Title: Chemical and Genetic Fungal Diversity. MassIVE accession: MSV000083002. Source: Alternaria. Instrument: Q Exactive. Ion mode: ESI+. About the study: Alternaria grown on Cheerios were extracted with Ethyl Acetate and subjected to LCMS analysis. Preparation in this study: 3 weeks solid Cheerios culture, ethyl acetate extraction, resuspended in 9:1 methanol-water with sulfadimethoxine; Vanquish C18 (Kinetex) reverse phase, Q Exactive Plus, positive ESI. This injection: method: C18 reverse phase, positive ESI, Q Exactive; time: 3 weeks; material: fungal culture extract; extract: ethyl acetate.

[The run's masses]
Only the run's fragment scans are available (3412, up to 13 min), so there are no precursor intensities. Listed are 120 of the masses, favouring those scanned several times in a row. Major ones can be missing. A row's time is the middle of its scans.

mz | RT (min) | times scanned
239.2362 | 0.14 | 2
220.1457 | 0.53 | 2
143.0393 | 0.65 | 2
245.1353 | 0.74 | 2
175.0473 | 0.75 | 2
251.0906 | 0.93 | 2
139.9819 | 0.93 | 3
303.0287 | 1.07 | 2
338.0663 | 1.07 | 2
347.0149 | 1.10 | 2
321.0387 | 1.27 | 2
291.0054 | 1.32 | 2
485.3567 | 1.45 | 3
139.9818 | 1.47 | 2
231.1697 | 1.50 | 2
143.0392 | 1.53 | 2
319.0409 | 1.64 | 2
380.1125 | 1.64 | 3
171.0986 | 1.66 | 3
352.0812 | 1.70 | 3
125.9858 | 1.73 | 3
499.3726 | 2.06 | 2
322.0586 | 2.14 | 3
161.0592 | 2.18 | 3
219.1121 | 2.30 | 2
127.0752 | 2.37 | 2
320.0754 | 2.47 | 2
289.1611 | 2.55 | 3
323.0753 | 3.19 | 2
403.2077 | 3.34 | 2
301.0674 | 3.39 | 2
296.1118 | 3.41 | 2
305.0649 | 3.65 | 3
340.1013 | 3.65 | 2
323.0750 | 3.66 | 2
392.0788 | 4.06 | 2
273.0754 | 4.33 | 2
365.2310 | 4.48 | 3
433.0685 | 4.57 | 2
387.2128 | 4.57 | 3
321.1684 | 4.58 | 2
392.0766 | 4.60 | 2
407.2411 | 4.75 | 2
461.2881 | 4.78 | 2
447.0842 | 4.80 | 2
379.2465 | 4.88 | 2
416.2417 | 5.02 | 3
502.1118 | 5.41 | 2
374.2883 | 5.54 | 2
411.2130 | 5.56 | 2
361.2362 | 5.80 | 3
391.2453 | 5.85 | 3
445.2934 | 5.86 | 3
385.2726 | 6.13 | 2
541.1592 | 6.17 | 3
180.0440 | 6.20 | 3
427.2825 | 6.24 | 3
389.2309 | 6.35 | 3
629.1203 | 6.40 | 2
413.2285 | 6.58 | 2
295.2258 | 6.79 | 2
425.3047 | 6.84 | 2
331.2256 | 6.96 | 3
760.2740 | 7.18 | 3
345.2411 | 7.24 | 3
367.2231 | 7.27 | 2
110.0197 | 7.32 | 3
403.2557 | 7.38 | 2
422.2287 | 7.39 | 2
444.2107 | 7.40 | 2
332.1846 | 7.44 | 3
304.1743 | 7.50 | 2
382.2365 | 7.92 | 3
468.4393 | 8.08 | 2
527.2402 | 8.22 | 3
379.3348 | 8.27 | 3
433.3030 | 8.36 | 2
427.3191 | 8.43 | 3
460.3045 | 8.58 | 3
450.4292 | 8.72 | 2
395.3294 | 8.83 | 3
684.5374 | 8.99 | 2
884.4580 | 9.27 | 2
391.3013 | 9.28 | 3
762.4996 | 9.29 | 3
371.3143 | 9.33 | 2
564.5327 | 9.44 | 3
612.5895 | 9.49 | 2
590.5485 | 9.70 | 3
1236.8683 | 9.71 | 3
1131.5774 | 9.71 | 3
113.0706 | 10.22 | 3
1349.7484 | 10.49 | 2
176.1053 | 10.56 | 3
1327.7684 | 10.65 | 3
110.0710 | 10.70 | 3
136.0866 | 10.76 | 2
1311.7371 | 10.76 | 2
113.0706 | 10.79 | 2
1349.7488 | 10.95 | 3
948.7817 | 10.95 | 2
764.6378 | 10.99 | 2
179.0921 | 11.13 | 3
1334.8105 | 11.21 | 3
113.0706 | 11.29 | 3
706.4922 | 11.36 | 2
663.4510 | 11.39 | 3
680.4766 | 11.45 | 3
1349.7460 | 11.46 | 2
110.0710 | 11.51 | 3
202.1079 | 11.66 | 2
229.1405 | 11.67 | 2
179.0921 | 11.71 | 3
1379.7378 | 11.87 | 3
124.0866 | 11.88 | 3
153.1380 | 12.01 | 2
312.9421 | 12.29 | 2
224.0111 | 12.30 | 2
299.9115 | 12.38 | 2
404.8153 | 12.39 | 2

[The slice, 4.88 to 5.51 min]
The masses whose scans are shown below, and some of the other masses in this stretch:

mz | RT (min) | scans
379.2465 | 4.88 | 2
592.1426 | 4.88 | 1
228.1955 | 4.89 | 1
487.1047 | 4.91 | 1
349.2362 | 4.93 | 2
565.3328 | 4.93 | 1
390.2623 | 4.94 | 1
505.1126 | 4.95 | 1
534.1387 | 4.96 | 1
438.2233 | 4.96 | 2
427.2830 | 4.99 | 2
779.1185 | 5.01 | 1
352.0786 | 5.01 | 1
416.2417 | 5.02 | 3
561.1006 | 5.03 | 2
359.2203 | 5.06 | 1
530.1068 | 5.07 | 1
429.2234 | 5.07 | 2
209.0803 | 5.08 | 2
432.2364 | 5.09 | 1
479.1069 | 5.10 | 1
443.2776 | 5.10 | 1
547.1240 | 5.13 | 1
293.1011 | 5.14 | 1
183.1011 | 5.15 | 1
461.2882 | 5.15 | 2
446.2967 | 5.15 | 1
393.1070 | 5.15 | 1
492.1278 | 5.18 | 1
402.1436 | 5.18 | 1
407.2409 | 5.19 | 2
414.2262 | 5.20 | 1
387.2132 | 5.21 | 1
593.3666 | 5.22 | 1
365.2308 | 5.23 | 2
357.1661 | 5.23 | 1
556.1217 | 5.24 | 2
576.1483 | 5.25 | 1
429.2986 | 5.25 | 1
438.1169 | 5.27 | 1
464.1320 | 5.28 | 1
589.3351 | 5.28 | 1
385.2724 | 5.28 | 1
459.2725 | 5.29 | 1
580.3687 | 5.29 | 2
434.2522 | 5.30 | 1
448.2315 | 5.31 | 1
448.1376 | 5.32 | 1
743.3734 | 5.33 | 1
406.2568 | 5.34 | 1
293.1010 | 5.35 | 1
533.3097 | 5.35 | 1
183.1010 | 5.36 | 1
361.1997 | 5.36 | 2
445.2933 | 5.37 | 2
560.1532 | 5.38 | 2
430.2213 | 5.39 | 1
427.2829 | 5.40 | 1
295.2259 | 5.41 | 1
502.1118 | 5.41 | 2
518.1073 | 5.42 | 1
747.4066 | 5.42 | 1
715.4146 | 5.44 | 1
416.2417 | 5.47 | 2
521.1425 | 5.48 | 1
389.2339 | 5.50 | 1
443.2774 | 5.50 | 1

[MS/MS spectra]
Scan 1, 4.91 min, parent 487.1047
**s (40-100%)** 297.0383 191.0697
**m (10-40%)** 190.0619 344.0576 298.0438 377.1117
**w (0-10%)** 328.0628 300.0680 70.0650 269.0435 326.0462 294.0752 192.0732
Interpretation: Small ions: 70.0650 C4H8N+.

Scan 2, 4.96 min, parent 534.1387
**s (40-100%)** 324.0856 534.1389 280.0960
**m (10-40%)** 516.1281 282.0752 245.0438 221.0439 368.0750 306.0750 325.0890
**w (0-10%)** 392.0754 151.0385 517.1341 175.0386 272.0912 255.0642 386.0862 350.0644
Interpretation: Best ion formula, uncertain: C28H24NO10+. (p = 0.81).
Assigned peaks:
  m/z 151.0385 C8H7O3+
  m/z 175.0386 C10H7O3+
  m/z 221.0439 C11H9O5+
  m/z 245.0438 C13H9O5+
  m/z 255.0642 C15H11O4+
  m/z 272.0912 C15H14NO4+
  m/z 280.0960 C17H14NO3+
  m/z 282.0752 C16H12NO4+
  m/z 306.0750 C18H12NO4+
  m/z 324.0856 C18H14NO5+
  m/z 350.0644 C19H12NO6+
  m/z 368.0750 C19H14NO7+
  m/z 386.0862 C19H16NO8+
  m/z 392.0754 C21H14NO7+
  m/z 516.1281 C28H22NO9+ (H2O lost)
  m/z 534.1389 C28H24NO10+ (precursor)

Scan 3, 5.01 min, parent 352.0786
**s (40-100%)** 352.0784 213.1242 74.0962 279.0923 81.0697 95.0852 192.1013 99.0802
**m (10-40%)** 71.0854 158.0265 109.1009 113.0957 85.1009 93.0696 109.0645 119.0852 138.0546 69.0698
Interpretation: Best ion formula, uncertain: C17H15NNaO6+. Another ion of the same compound would help confirm this.

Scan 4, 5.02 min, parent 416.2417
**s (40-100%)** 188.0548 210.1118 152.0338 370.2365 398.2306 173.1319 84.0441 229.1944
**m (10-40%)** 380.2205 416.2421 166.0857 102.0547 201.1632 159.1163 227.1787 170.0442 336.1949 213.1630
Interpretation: C24H34NO5+; most likely C24H33NO5 as [M+H]+. No structure assigned. (p = 0.99).
Assigned peaks:
  m/z 84.0441 C4H6NO+
  m/z 102.0547 C4H8NO2+
  m/z 152.0338 C7H6NO3+
  m/z 159.1163 C12H15+
  m/z 166.0857 C9H12NO2+
  m/z 170.0442 C7H8NO4+
  m/z 173.1319 C13H17+
  m/z 188.0548 C7H10NO5+
  m/z 201.1632 C15H21+
  m/z 210.1118 C11H16NO3+
  m/z 213.1630 C16H21+
  m/z 227.1787 C17H23+
  m/z 229.1944 C17H25+
  m/z 336.1949 C22H26NO2+
  m/z 370.2365 C23H32NO3+ (CH2O2 lost)
  m/z 380.2205 C24H30NO3+ (2 H2O lost)
  m/z 398.2306 C24H32NO4+ (H2O lost)
  m/z 416.2421 C24H34NO5+ (precursor)

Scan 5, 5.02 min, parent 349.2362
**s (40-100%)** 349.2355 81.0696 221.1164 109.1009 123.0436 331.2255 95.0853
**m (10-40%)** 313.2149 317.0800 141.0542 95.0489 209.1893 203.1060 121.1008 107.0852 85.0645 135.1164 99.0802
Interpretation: Composition C21H33O4+; not identified further. (p = 1.00).
Assigned peaks:
  m/z 81.0696 C6H9+
  m/z 85.0645 C5H9O+
  m/z 95.0489 C6H7O+
  m/z 95.0853 C7H11+
  m/z 99.0802 C6H11O+
  m/z 107.0852 C8H11+
  m/z 109.1009 C8H13+
  m/z 121.1008 C9H13+
  m/z 123.0436 C7H7O2+
  m/z 135.1164 C10H15+
  m/z 141.0542 C7H9O3+
  m/z 203.1060 C13H15O2+
  m/z 209.1893 C14H25O+
  m/z 221.1164 C13H17O3+
  m/z 313.2149 C21H29O2+ (2 H2O lost)
  m/z 331.2255 C21H31O3+ (H2O lost)
  m/z 349.2355 C21H33O4+ (precursor)

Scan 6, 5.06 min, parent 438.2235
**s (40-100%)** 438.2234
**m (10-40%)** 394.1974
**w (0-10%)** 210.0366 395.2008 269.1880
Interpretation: Appears at about the same time as scan 4, and the two masses fit one molecule, C24H33NO5, as [M+H]+ there and [M+Na]+ here. That would make the ion C24H33NNaO5+.
Assigned peaks:
  m/z 210.0366 C7H9NNaO5+
  m/z 394.1974 C22H29NNaO4+ (C2H4O lost)
  m/z 438.2234 C24H33NNaO5+ (precursor)

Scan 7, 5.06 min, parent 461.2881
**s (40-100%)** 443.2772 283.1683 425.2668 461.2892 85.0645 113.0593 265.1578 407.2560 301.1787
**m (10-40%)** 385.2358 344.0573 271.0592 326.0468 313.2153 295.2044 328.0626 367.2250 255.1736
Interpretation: Composition C27H41O6+; not identified further. (p = 1.00).
Assigned peaks:
  m/z 85.0645 C5H9O+
  m/z 113.0593 C6H9O2+
  m/z 255.1736 C18H23O+
  m/z 283.1683 C19H23O2+
  m/z 295.2044 C21H27O+
  m/z 301.1787 C19H25O3+
  m/z 313.2153 C21H29O2+
  m/z 367.2250 C24H31O3+
  m/z 385.2358 C24H33O4+ (C3H8O2 lost)
  m/z 407.2560 C27H35O3+ (3 H2O lost)
  m/z 425.2668 C27H37O4+ (2 H2O lost)
  m/z 443.2772 C27H39O5+ (H2O lost)
  m/z 461.2892 C27H41O6+ (precursor)

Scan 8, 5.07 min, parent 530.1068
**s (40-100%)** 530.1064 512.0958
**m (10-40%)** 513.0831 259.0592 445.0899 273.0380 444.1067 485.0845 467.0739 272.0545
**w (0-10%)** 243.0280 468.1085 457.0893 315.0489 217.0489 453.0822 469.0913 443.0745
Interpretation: C28H20NO10+; most likely C28H19NO10 as [M+H]+. No structure assigned. (p = 0.82).
Assigned peaks:
  m/z 217.0489 C12H9O4+
  m/z 243.0280 C13H7O5+
  m/z 259.0592 C14H11O5+
  m/z 272.0545 C14H10NO5+
  m/z 273.0380 C14H9O6+
  m/z 315.0489 C16H11O7+
  m/z 443.0745 C25H15O8+ (C3H5NO2 lost)
  m/z 444.1067 C25H18NO7+ (C3H2O3 lost)
  m/z 445.0899 C25H17O8+ (C3H3NO2 lost)
  m/z 457.0893 C26H17O8+ (C2H3NO2 lost)
  m/z 467.0739 C27H15O8+ (CH5NO2 lost)
  m/z 469.0913 C27H17O8+ (CH3NO2 lost)
  m/z 485.0845 C27H17O9+ (CH3NO lost)
  m/z 512.0958 C28H18NO9+ (H2O lost)
  m/z 530.1064 C28H20NO10+ (precursor)

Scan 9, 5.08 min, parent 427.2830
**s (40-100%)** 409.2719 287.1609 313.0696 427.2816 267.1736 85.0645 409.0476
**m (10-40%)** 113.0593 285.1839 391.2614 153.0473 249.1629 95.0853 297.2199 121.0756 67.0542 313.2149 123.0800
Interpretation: Composition C27H39O4+; not identified further. (p = 0.99). Class: Steroids and steroid derivatives.
Assigned peaks:
  m/z 67.0542 C5H7+
  m/z 85.0645 C5H9O+
  m/z 95.0853 C7H11+
  m/z 113.0593 C6H9O2+
  m/z 123.0800 C8H11O+
  m/z 249.1629 C19H21+
  m/z 267.1736 C19H23O+
  m/z 285.1839 C19H25O2+
  m/z 297.2199 C21H29O+
  m/z 313.2149 C21H29O2+
  m/z 391.2614 C27H35O2+ (2 H2O lost)
  m/z 409.2719 C27H37O3+ (H2O lost)
  m/z 427.2816 C27H39O4+ (precursor)

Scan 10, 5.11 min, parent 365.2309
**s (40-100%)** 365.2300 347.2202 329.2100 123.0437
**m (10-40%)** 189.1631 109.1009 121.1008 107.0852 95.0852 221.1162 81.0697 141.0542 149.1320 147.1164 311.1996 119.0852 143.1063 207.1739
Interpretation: Composition C21H33O5+; not identified further. (p = 1.00).
Assigned peaks:
  m/z 81.0697 C6H9+
  m/z 95.0852 C7H11+
  m/z 107.0852 C8H11+
  m/z 109.1009 C8H13+
  m/z 119.0852 C9H11+
  m/z 121.1008 C9H13+
  m/z 123.0437 C7H7O2+
  m/z 141.0542 C7H9O3+
  m/z 143.1063 C8H15O2+
  m/z 147.1164 C11H15+
  m/z 149.1320 C11H17+
  m/z 189.1631 C14H21+
  m/z 207.1739 C14H23O+
  m/z 221.1162 C13H17O3+
  m/z 311.1996 C21H27O2+ (3 H2O lost)
  m/z 329.2100 C21H29O3+ (2 H2O lost)
  m/z 347.2202 C21H31O4+ (H2O lost)
  m/z 365.2300 C21H33O5+ (precursor)

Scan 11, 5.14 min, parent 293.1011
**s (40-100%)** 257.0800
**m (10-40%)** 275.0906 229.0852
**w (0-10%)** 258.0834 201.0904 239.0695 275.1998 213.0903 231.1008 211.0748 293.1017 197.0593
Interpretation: Putatively Altenuene (C15H16O6, [M+H]+): COc1cc(O)c2c(c1)C1=CC(O)C(O)CC1(C)OC2=O A positional isomer or stereoisomer could give the same spectrum.
Assigned peaks:
  m/z 197.0593 C13H9O2+
  m/z 201.0904 C13H13O2+ (C2H4O4 lost)
  m/z 211.0748 C14H11O2+
  m/z 213.0903 C14H13O2+ (CH4O4 lost)
  m/z 229.0852 C14H13O3+ (CH2O2 + H2O lost)
  m/z 231.1008 C14H15O3+ (CH2O3 lost)
  m/z 239.0695 C15H11O3+ (3 H2O lost)
  m/z 257.0800 C15H13O4+ (2 H2O lost)
  m/z 275.0906 C15H15O5+ (H2O lost)
  m/z 293.1017 C15H17O6+ (precursor)

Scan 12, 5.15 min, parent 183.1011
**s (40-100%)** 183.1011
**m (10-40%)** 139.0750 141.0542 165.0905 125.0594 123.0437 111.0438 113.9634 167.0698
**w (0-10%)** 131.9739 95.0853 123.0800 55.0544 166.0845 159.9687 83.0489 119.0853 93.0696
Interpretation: C10H15O3+; most likely C10H14O3 as [M+H]+. No structure assigned. (p = 0.87).
Assigned peaks:
  m/z 55.0544 C4H7+
  m/z 83.0489 C5H7O+
  m/z 93.0696 C7H9+ (C3H6O3 lost)
  m/z 95.0853 C7H11+ (C3H4O3 lost)
  m/z 111.0438 C6H7O2+ (C4H8O lost)
  m/z 119.0853 C9H11+ (CH2O2 + H2O lost)
  m/z 123.0437 C7H7O2+ (C3H8O lost)
  m/z 123.0800 C8H11O+ (C2H4O2 lost)
  m/z 125.0594 C7H9O2+ (C3H6O lost)
  m/z 139.0750 C8H11O2+ (C2H4O lost)
  m/z 141.0542 C7H9O3+ (C3H6 lost)
  m/z 165.0905 C10H13O2+ (H2O lost)
  m/z 167.0698 C9H11O3+ (CH4 lost)
  m/z 183.1011 C10H15O3+ (precursor)

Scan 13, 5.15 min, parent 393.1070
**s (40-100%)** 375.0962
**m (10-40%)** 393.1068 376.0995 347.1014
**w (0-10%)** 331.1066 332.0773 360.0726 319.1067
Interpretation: Composition C21H17N2O6+; not identified further. (p = 0.96).
Assigned peaks:
  m/z 331.1066 C20H15N2O3+ (CH2O3 lost)
  m/z 347.1014 C20H15N2O4+ (CH2O2 lost)
  m/z 375.0962 C21H15N2O5+ (H2O lost)
  m/z 393.1068 C21H17N2O6+ (precursor)

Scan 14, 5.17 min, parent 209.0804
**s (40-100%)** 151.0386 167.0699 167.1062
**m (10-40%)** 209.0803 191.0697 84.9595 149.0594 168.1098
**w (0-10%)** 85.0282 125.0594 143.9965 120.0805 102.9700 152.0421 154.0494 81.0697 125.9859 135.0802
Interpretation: C11H13O4+; most likely C11H12O4 as [M+H]+. No structure assigned. (p = 0.95).
Chance of each structure for C11H12O4 [M+H]+:
  0.08 Cc1cc(O)cc2c1C(=O)CC(C)(O)O2 (in silico)
  0.07 1-(2,4-dihydroxy-6-methylphenyl)butane-1,3-dione, CC(=O)CC(=O)c1c(C)cc(O)cc1O
  0.03 2,5-dihydroxy-2,8-dimethyl-3H-chromen-4-one, Cc1ccc(O)c2c1OC(C)(O)CC2=O
  0.03 2,5-dihydroxy-2,6-dimethyl-3H-chromen-4-one, Cc1ccc2c(c1O)C(=O)CC(C)(O)O2
  0.79 something else
Assigned peaks:
  m/z 85.0282 C4H5O2+
  m/z 125.0594 C7H9O2+ (C4H4O2 lost)
  m/z 149.0594 C9H9O2+ (C2H4O2 lost)
  m/z 151.0386 C8H7O3+ (C3H6O lost)
  m/z 167.0699 C9H11O3+ (C2H2O lost)
  m/z 191.0697 C11H11O3+ (H2O lost)
  m/z 209.0803 C11H13O4+ (precursor)

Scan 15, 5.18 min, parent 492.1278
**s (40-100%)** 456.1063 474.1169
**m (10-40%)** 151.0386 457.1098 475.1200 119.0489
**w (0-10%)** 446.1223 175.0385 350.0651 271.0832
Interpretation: Best ion formula, uncertain: C26H22NO9+. (p = 0.79).
Assigned peaks:
  m/z 119.0489 C8H7O+
  m/z 151.0386 C8H7O3+
  m/z 175.0385 C10H7O3+
  m/z 446.1223 C25H20NO7+ (CH2O2 lost)
  m/z 456.1063 C26H18NO7+ (2 H2O lost)
  m/z 474.1169 C26H20NO8+ (H2O lost)

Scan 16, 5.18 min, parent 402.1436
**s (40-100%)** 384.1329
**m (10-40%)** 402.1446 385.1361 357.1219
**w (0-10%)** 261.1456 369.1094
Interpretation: C23H20N3O4+; most likely C23H19N3O4 as [M+H]+. No structure assigned. (p = 0.87).
Assigned peaks:
  m/z 357.1219 C22H17N2O3+ (CH3NO lost)
  m/z 384.1329 C23H18N3O3+ (H2O lost)
  m/z 402.1446 C23H20N3O4+ (precursor)

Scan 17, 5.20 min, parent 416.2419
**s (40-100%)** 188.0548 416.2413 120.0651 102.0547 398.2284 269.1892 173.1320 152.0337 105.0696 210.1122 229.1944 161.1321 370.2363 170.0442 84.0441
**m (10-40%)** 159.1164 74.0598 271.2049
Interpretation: C24H34NO5+; most likely C24H33NO5 as [M+H]+. No structure assigned. (p = 0.80).
Assigned peaks:
  m/z 74.0598 C3H8NO+
  m/z 84.0441 C4H6NO+
  m/z 102.0547 C4H8NO2+
  m/z 105.0696 C8H9+
  m/z 120.0651 C4H10NO3+
  m/z 152.0337 C7H6NO3+
  m/z 159.1164 C12H15+
  m/z 161.1321 C12H17+
  m/z 170.0442 C7H8NO4+
  m/z 173.1320 C13H17+
  m/z 188.0548 C7H10NO5+
  m/z 210.1122 C11H16NO3+
  m/z 229.1944 C17H25+
  m/z 269.1892 C19H25O+
  m/z 271.2049 C19H27O+
  m/z 370.2363 C23H32NO3+ (CH2O2 lost)
  m/z 416.2413 C24H34NO5+ (precursor)

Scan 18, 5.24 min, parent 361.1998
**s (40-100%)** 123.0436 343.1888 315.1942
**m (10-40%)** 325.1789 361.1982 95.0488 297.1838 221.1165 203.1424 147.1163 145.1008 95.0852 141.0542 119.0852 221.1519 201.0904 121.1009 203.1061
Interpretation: Composition C21H29O5+; not identified further. (p = 1.00).
Assigned peaks:
  m/z 95.0488 C6H7O+
  m/z 95.0852 C7H11+
  m/z 119.0852 C9H11+
  m/z 121.1009 C9H13+
  m/z 123.0436 C7H7O2+
  m/z 141.0542 C7H9O3+
  m/z 145.1008 C11H13+
  m/z 147.1163 C11H15+
  m/z 201.0904 C13H13O2+
  m/z 203.1061 C13H15O2+
  m/z 203.1424 C14H19O+
  m/z 221.1165 C13H17O3+
  m/z 297.1838 C20H25O2+ (CH2O2 + H2O lost)
  m/z 315.1942 C20H27O3+ (CH2O2 lost)
  m/z 325.1789 C21H25O3+ (2 H2O lost)
  m/z 343.1888 C21H27O4+ (H2O lost)
  m/z 361.1982 C21H29O5+ (precursor)

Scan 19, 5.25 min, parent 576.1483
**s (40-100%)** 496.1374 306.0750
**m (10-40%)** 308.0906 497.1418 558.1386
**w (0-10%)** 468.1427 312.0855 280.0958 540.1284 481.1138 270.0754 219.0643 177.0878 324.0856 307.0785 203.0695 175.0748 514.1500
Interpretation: C30H26NO11+; most likely C30H25NO11 as [M+H]+. No structure assigned. (p = 0.99).
Assigned peaks:
  m/z 175.0748 C11H11O2+
  m/z 203.0695 C12H11O3+
  m/z 219.0643 C12H11O4+
  m/z 270.0754 C15H12NO4+
  m/z 280.0958 C17H14NO3+
  m/z 306.0750 C18H12NO4+
  m/z 308.0906 C18H14NO4+
  m/z 312.0855 C17H14NO5+
  m/z 324.0856 C18H14NO5+
  m/z 468.1427 C28H22NO6+
  m/z 496.1374 C29H22NO7+ (CH4O4 lost)
  m/z 540.1284 C30H22NO9+ (2 H2O lost)
  m/z 558.1386 C30H24NO10+ (H2O lost)

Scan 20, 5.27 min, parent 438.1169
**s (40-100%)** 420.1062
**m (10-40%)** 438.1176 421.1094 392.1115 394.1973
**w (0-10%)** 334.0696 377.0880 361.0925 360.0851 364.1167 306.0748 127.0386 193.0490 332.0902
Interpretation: Composition C23H20NO8+; not identified further. (p = 0.99).
Assigned peaks:
  m/z 334.0696 C19H12NO5+
  m/z 360.0851 C21H14NO5+ (C2H6O3 lost)
  m/z 364.1167 C21H18NO5+ (C2H2O3 lost)
  m/z 392.1115 C22H18NO6+ (CH2O2 lost)
  m/z 420.1062 C23H18NO7+ (H2O lost)
  m/z 438.1176 C23H20NO8+ (precursor)

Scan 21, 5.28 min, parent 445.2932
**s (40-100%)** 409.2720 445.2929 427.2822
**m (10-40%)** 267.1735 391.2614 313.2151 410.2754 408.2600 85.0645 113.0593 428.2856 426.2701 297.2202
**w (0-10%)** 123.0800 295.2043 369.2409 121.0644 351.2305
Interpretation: Composition C27H41O5+; not identified further. (p = 1.00).
Assigned peaks:
  m/z 85.0645 C5H9O+
  m/z 113.0593 C6H9O2+
  m/z 121.0644 C8H9O+
  m/z 123.0800 C8H11O+
  m/z 267.1735 C19H23O+
  m/z 295.2043 C21H27O+
  m/z 297.2202 C21H29O+
  m/z 313.2151 C21H29O2+
  m/z 351.2305 C24H31O2+
  m/z 369.2409 C24H33O3+ (C3H8O2 lost)
  m/z 391.2614 C27H35O2+ (3 H2O lost)
  m/z 409.2720 C27H37O3+ (2 H2O lost)
  m/z 427.2822 C27H39O4+ (H2O lost)
  m/z 445.2929 C27H41O5+ (precursor)

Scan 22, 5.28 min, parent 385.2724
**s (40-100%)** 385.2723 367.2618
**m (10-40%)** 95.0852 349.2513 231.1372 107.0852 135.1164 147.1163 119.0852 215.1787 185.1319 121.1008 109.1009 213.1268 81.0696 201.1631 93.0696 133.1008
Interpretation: Composition C25H37O3+; not identified further. (p = 1.00).
Assigned peaks:
  m/z 81.0696 C6H9+
  m/z 93.0696 C7H9+
  m/z 95.0852 C7H11+
  m/z 107.0852 C8H11+
  m/z 109.1009 C8H13+
  m/z 119.0852 C9H11+
  m/z 121.1008 C9H13+
  m/z 133.1008 C10H13+
  m/z 135.1164 C10H15+
  m/z 147.1163 C11H15+
  m/z 185.1319 C14H17+
  m/z 201.1631 C15H21+
  m/z 213.1268 C15H17O+
  m/z 215.1787 C16H23+
  m/z 231.1372 C15H19O2+
  m/z 349.2513 C25H33O+ (2 H2O lost)
  m/z 367.2618 C25H35O2+ (H2O lost)
  m/z 385.2723 C25H37O3+ (precursor)

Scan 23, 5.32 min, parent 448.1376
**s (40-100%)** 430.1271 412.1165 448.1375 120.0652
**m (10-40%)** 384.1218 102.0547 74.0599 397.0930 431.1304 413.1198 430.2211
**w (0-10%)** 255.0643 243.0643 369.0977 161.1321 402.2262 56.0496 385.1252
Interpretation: Ion C25H22NO7+; neutral C25H21NO7, RDBE 16; structure open.
Assigned peaks:
  m/z 56.0496 C3H6N+
  m/z 74.0599 C3H8NO+
  m/z 102.0547 C4H8NO2+
  m/z 120.0652 C4H10NO3+
  m/z 243.0643 C14H11O4+
  m/z 255.0643 C15H11O4+
  m/z 384.1218 C24H18NO4+ (CH2O2 + H2O lost)
  m/z 397.0930 C24H15NO5+•
  m/z 412.1165 C25H18NO5+ (2 H2O lost)
  m/z 430.1271 C25H20NO6+ (H2O lost)
  m/z 448.1375 C25H22NO7+ (precursor)

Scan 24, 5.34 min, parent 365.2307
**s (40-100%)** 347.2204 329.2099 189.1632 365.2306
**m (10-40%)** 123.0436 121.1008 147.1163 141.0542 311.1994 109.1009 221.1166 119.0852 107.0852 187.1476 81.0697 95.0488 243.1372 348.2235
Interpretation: Composition C21H33O5+; not identified further. (p = 1.00).
Assigned peaks:
  m/z 81.0697 C6H9+
  m/z 95.0488 C6H7O+
  m/z 107.0852 C8H11+
  m/z 109.1009 C8H13+
  m/z 119.0852 C9H11+
  m/z 121.1008 C9H13+
  m/z 123.0436 C7H7O2+
  m/z 141.0542 C7H9O3+
  m/z 147.1163 C11H15+
  m/z 187.1476 C14H19+
  m/z 189.1632 C14H21+
  m/z 221.1166 C13H17O3+
  m/z 311.1994 C21H27O2+ (3 H2O lost)
  m/z 329.2099 C21H29O3+ (2 H2O lost)
  m/z 347.2204 C21H31O4+ (H2O lost)
  m/z 365.2306 C21H33O5+ (precursor)

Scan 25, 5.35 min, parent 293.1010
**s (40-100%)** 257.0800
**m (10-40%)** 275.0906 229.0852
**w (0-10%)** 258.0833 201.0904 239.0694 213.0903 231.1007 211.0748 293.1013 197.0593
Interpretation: [M+H]+, C15H16O6, O(C)c1cc(O)c2c(c1)C1=CC(O)C(O)CC1(C)OC2=O, Altenuene [level 2].
Assigned peaks:
  m/z 197.0593 C13H9O2+
  m/z 201.0904 C13H13O2+ (C2H4O4 lost)
  m/z 211.0748 C14H11O2+
  m/z 213.0903 C14H13O2+ (CH4O4 lost)
  m/z 229.0852 C14H13O3+ (CH2O2 + H2O lost)
  m/z 231.1007 C14H15O3+ (CH2O3 lost)
  m/z 239.0694 C15H11O3+ (3 H2O lost)
  m/z 257.0800 C15H13O4+ (2 H2O lost)
  m/z 275.0906 C15H15O5+ (H2O lost)
  m/z 293.1013 C15H17O6+ (precursor)

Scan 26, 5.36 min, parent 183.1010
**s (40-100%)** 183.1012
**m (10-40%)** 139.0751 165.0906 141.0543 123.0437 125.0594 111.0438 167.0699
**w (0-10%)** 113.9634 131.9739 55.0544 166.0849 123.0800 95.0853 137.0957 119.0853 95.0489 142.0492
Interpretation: C10H15O3+; most likely C10H14O3 as [M+H]+. No structure assigned. (p = 0.90).
Assigned peaks:
  m/z 55.0544 C4H7+
  m/z 95.0489 C6H7O+ (C4H8O2 lost)
  m/z 95.0853 C7H11+ (C3H4O3 lost)
  m/z 111.0438 C6H7O2+ (C4H8O lost)
  m/z 119.0853 C9H11+ (CH2O2 + H2O lost)
  m/z 123.0437 C7H7O2+ (C3H8O lost)
  m/z 123.0800 C8H11O+ (C2H4O2 lost)
  m/z 125.0594 C7H9O2+ (C3H6O lost)
  m/z 137.0957 C9H13O+ (CH2O2 lost)
  m/z 139.0751 C8H11O2+ (C2H4O lost)
  m/z 141.0543 C7H9O3+ (C3H6 lost)
  m/z 165.0906 C10H13O2+ (H2O lost)
  m/z 167.0699 C9H11O3+ (CH4 lost)
  m/z 183.1012 C10H15O3+ (precursor)

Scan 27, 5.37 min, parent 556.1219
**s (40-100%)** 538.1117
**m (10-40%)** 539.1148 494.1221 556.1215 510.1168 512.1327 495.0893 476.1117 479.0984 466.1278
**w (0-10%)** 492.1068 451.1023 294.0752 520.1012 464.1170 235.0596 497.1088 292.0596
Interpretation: Composition C30H22NO10+; not identified further. (p = 0.99).
Assigned peaks:
  m/z 235.0596 C12H11O5+
  m/z 292.0596 C17H10NO4+
  m/z 294.0752 C17H12NO4+
  m/z 451.1023 C24H19O9+
  m/z 466.1278 C28H20NO6+ (C2H2O4 lost)
  m/z 476.1117 C29H18NO6+ (CH4O4 lost)
  m/z 479.0984 C28H17NO7+•
  m/z 492.1068 C29H18NO7+ (CH2O2 + H2O lost)
  m/z 494.1221 C29H20NO7+ (CH2O3 lost)
  m/z 510.1168 C29H20NO8+ (CH2O2 lost)
  m/z 512.1327 C29H22NO8+ (CO2 lost)
  m/z 520.1012 C30H18NO8+ (2 H2O lost)
  m/z 538.1117 C30H20NO9+ (H2O lost)
  m/z 556.1215 C30H22NO10+ (precursor)

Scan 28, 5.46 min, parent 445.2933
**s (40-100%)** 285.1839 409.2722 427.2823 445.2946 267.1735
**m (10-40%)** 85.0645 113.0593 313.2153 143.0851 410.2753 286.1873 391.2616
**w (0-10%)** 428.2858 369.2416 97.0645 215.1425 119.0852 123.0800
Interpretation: Composition C27H41O5+; not identified further. (p = 1.00).
Assigned peaks:
  m/z 85.0645 C5H9O+
  m/z 97.0645 C6H9O+
  m/z 113.0593 C6H9O2+
  m/z 119.0852 C9H11+
  m/z 123.0800 C8H11O+
  m/z 143.0851 C11H11+
  m/z 215.1425 C15H19O+
  m/z 267.1735 C19H23O+
  m/z 285.1839 C19H25O2+
  m/z 313.2153 C21H29O2+
  m/z 369.2416 C24H33O3+ (C3H8O2 lost)
  m/z 391.2616 C27H35O2+ (3 H2O lost)
  m/z 409.2722 C27H37O3+ (2 H2O lost)
  m/z 427.2823 C27H39O4+ (H2O lost)
  m/z 445.2946 C27H41O5+ (precursor)

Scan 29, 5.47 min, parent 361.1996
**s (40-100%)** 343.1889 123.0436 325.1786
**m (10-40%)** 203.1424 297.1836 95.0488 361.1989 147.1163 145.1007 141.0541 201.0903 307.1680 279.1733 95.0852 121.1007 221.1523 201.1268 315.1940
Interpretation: Composition C21H29O5+; not identified further. (p = 1.00).
Assigned peaks:
  m/z 95.0488 C6H7O+
  m/z 95.0852 C7H11+
  m/z 121.1007 C9H13+
  m/z 123.0436 C7H7O2+
  m/z 141.0541 C7H9O3+
  m/z 145.1007 C11H13+
  m/z 147.1163 C11H15+
  m/z 201.0903 C13H13O2+
  m/z 201.1268 C14H17O+
  m/z 203.1424 C14H19O+
  m/z 221.1523 C14H21O2+
  m/z 279.1733 C20H23O+
  m/z 297.1836 C20H25O2+ (CH2O2 + H2O lost)
  m/z 307.1680 C21H23O2+ (3 H2O lost)
  m/z 315.1940 C20H27O3+ (CH2O2 lost)
  m/z 325.1786 C21H25O3+ (2 H2O lost)
  m/z 343.1889 C21H27O4+ (H2O lost)
  m/z 361.1989 C21H29O5+ (precursor)

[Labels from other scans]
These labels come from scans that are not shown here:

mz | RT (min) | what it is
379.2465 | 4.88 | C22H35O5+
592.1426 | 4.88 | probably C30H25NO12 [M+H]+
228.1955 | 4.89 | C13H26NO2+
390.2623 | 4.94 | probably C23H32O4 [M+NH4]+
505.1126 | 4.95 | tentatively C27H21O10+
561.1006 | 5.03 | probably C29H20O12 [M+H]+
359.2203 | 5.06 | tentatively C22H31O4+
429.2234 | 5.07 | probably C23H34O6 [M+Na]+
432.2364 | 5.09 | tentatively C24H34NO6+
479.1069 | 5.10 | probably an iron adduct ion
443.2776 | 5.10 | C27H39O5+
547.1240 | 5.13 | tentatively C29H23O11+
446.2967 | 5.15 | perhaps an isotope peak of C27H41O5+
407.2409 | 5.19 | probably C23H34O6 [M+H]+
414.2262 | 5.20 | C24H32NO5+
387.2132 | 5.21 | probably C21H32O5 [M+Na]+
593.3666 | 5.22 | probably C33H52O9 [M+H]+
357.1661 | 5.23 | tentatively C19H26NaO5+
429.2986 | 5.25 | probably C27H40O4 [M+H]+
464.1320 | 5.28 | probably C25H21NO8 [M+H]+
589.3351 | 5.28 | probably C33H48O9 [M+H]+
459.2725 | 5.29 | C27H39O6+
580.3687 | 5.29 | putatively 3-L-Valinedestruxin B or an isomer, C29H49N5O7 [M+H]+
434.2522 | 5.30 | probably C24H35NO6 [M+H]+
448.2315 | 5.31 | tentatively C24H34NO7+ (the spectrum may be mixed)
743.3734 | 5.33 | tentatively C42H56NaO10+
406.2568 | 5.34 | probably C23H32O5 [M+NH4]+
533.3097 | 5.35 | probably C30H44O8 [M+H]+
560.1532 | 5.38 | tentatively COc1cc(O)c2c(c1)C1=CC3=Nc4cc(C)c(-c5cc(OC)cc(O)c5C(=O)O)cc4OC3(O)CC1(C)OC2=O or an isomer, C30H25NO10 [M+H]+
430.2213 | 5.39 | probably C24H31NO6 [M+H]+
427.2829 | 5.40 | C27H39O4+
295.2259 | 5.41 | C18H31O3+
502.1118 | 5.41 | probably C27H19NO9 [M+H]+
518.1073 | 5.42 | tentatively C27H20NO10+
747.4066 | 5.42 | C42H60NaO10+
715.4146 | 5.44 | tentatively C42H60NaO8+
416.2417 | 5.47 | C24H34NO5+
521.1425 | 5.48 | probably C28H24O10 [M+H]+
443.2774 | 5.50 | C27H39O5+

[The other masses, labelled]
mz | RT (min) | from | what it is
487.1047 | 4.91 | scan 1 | unassigned
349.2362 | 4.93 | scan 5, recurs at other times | C21H33O4+ (perhaps background, or a peak's tail)
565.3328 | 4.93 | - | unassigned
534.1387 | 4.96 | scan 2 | tentatively C28H24NO10+
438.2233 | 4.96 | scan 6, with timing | probably [M+Na]+ of the molecule that gives 416.2417 (C24H33NO5)
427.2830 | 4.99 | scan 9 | C27H39O4+
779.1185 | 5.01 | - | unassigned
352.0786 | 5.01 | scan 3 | tentatively C17H15NNaO6+
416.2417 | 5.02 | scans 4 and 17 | probably C24H33NO5 [M+H]+
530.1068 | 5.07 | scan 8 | probably C28H19NO10 [M+H]+
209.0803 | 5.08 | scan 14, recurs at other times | probably C11H12O4 [M+H]+ (perhaps background, or a peak's tail)
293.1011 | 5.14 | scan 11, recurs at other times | putatively Altenuene, C15H16O6 [M+H]+ (perhaps background, or a peak's tail)
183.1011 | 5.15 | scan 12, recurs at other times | probably C10H14O3 [M+H]+ (perhaps background, or a peak's tail)
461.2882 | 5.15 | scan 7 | C27H41O6+
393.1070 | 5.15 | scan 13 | C21H17N2O6+
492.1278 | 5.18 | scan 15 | tentatively C26H22NO9+
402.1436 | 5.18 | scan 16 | probably C23H19N3O4 [M+H]+
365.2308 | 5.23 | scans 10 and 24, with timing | probably [M+H]+ of the molecule that gives 387.2132 (C21H32O5)
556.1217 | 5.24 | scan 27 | C30H22NO10+
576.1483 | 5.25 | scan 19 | probably C30H25NO11 [M+H]+
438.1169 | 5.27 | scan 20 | C23H20NO8+
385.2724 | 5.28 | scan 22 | C25H37O3+
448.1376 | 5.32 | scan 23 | C25H22NO7+
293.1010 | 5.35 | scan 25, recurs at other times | putatively Altenuene, C15H16O6 [M+H]+ (perhaps background, or a peak's tail)
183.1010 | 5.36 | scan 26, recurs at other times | probably C10H14O3 [M+H]+ (perhaps background, or a peak's tail)
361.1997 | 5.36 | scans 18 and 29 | C21H29O5+
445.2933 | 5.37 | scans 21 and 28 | C27H41O5+
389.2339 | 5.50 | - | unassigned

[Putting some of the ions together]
- At 5.02 min, 2 masses probably come from one molecule, C24H33NO5: 416.2417 [M+H]+ and 438.2233 [M+Na]+.
- At 5.21 min, 2 masses probably come from one molecule, C21H32O5: 387.2132 [M+Na]+ and 365.2308 [M+H]+.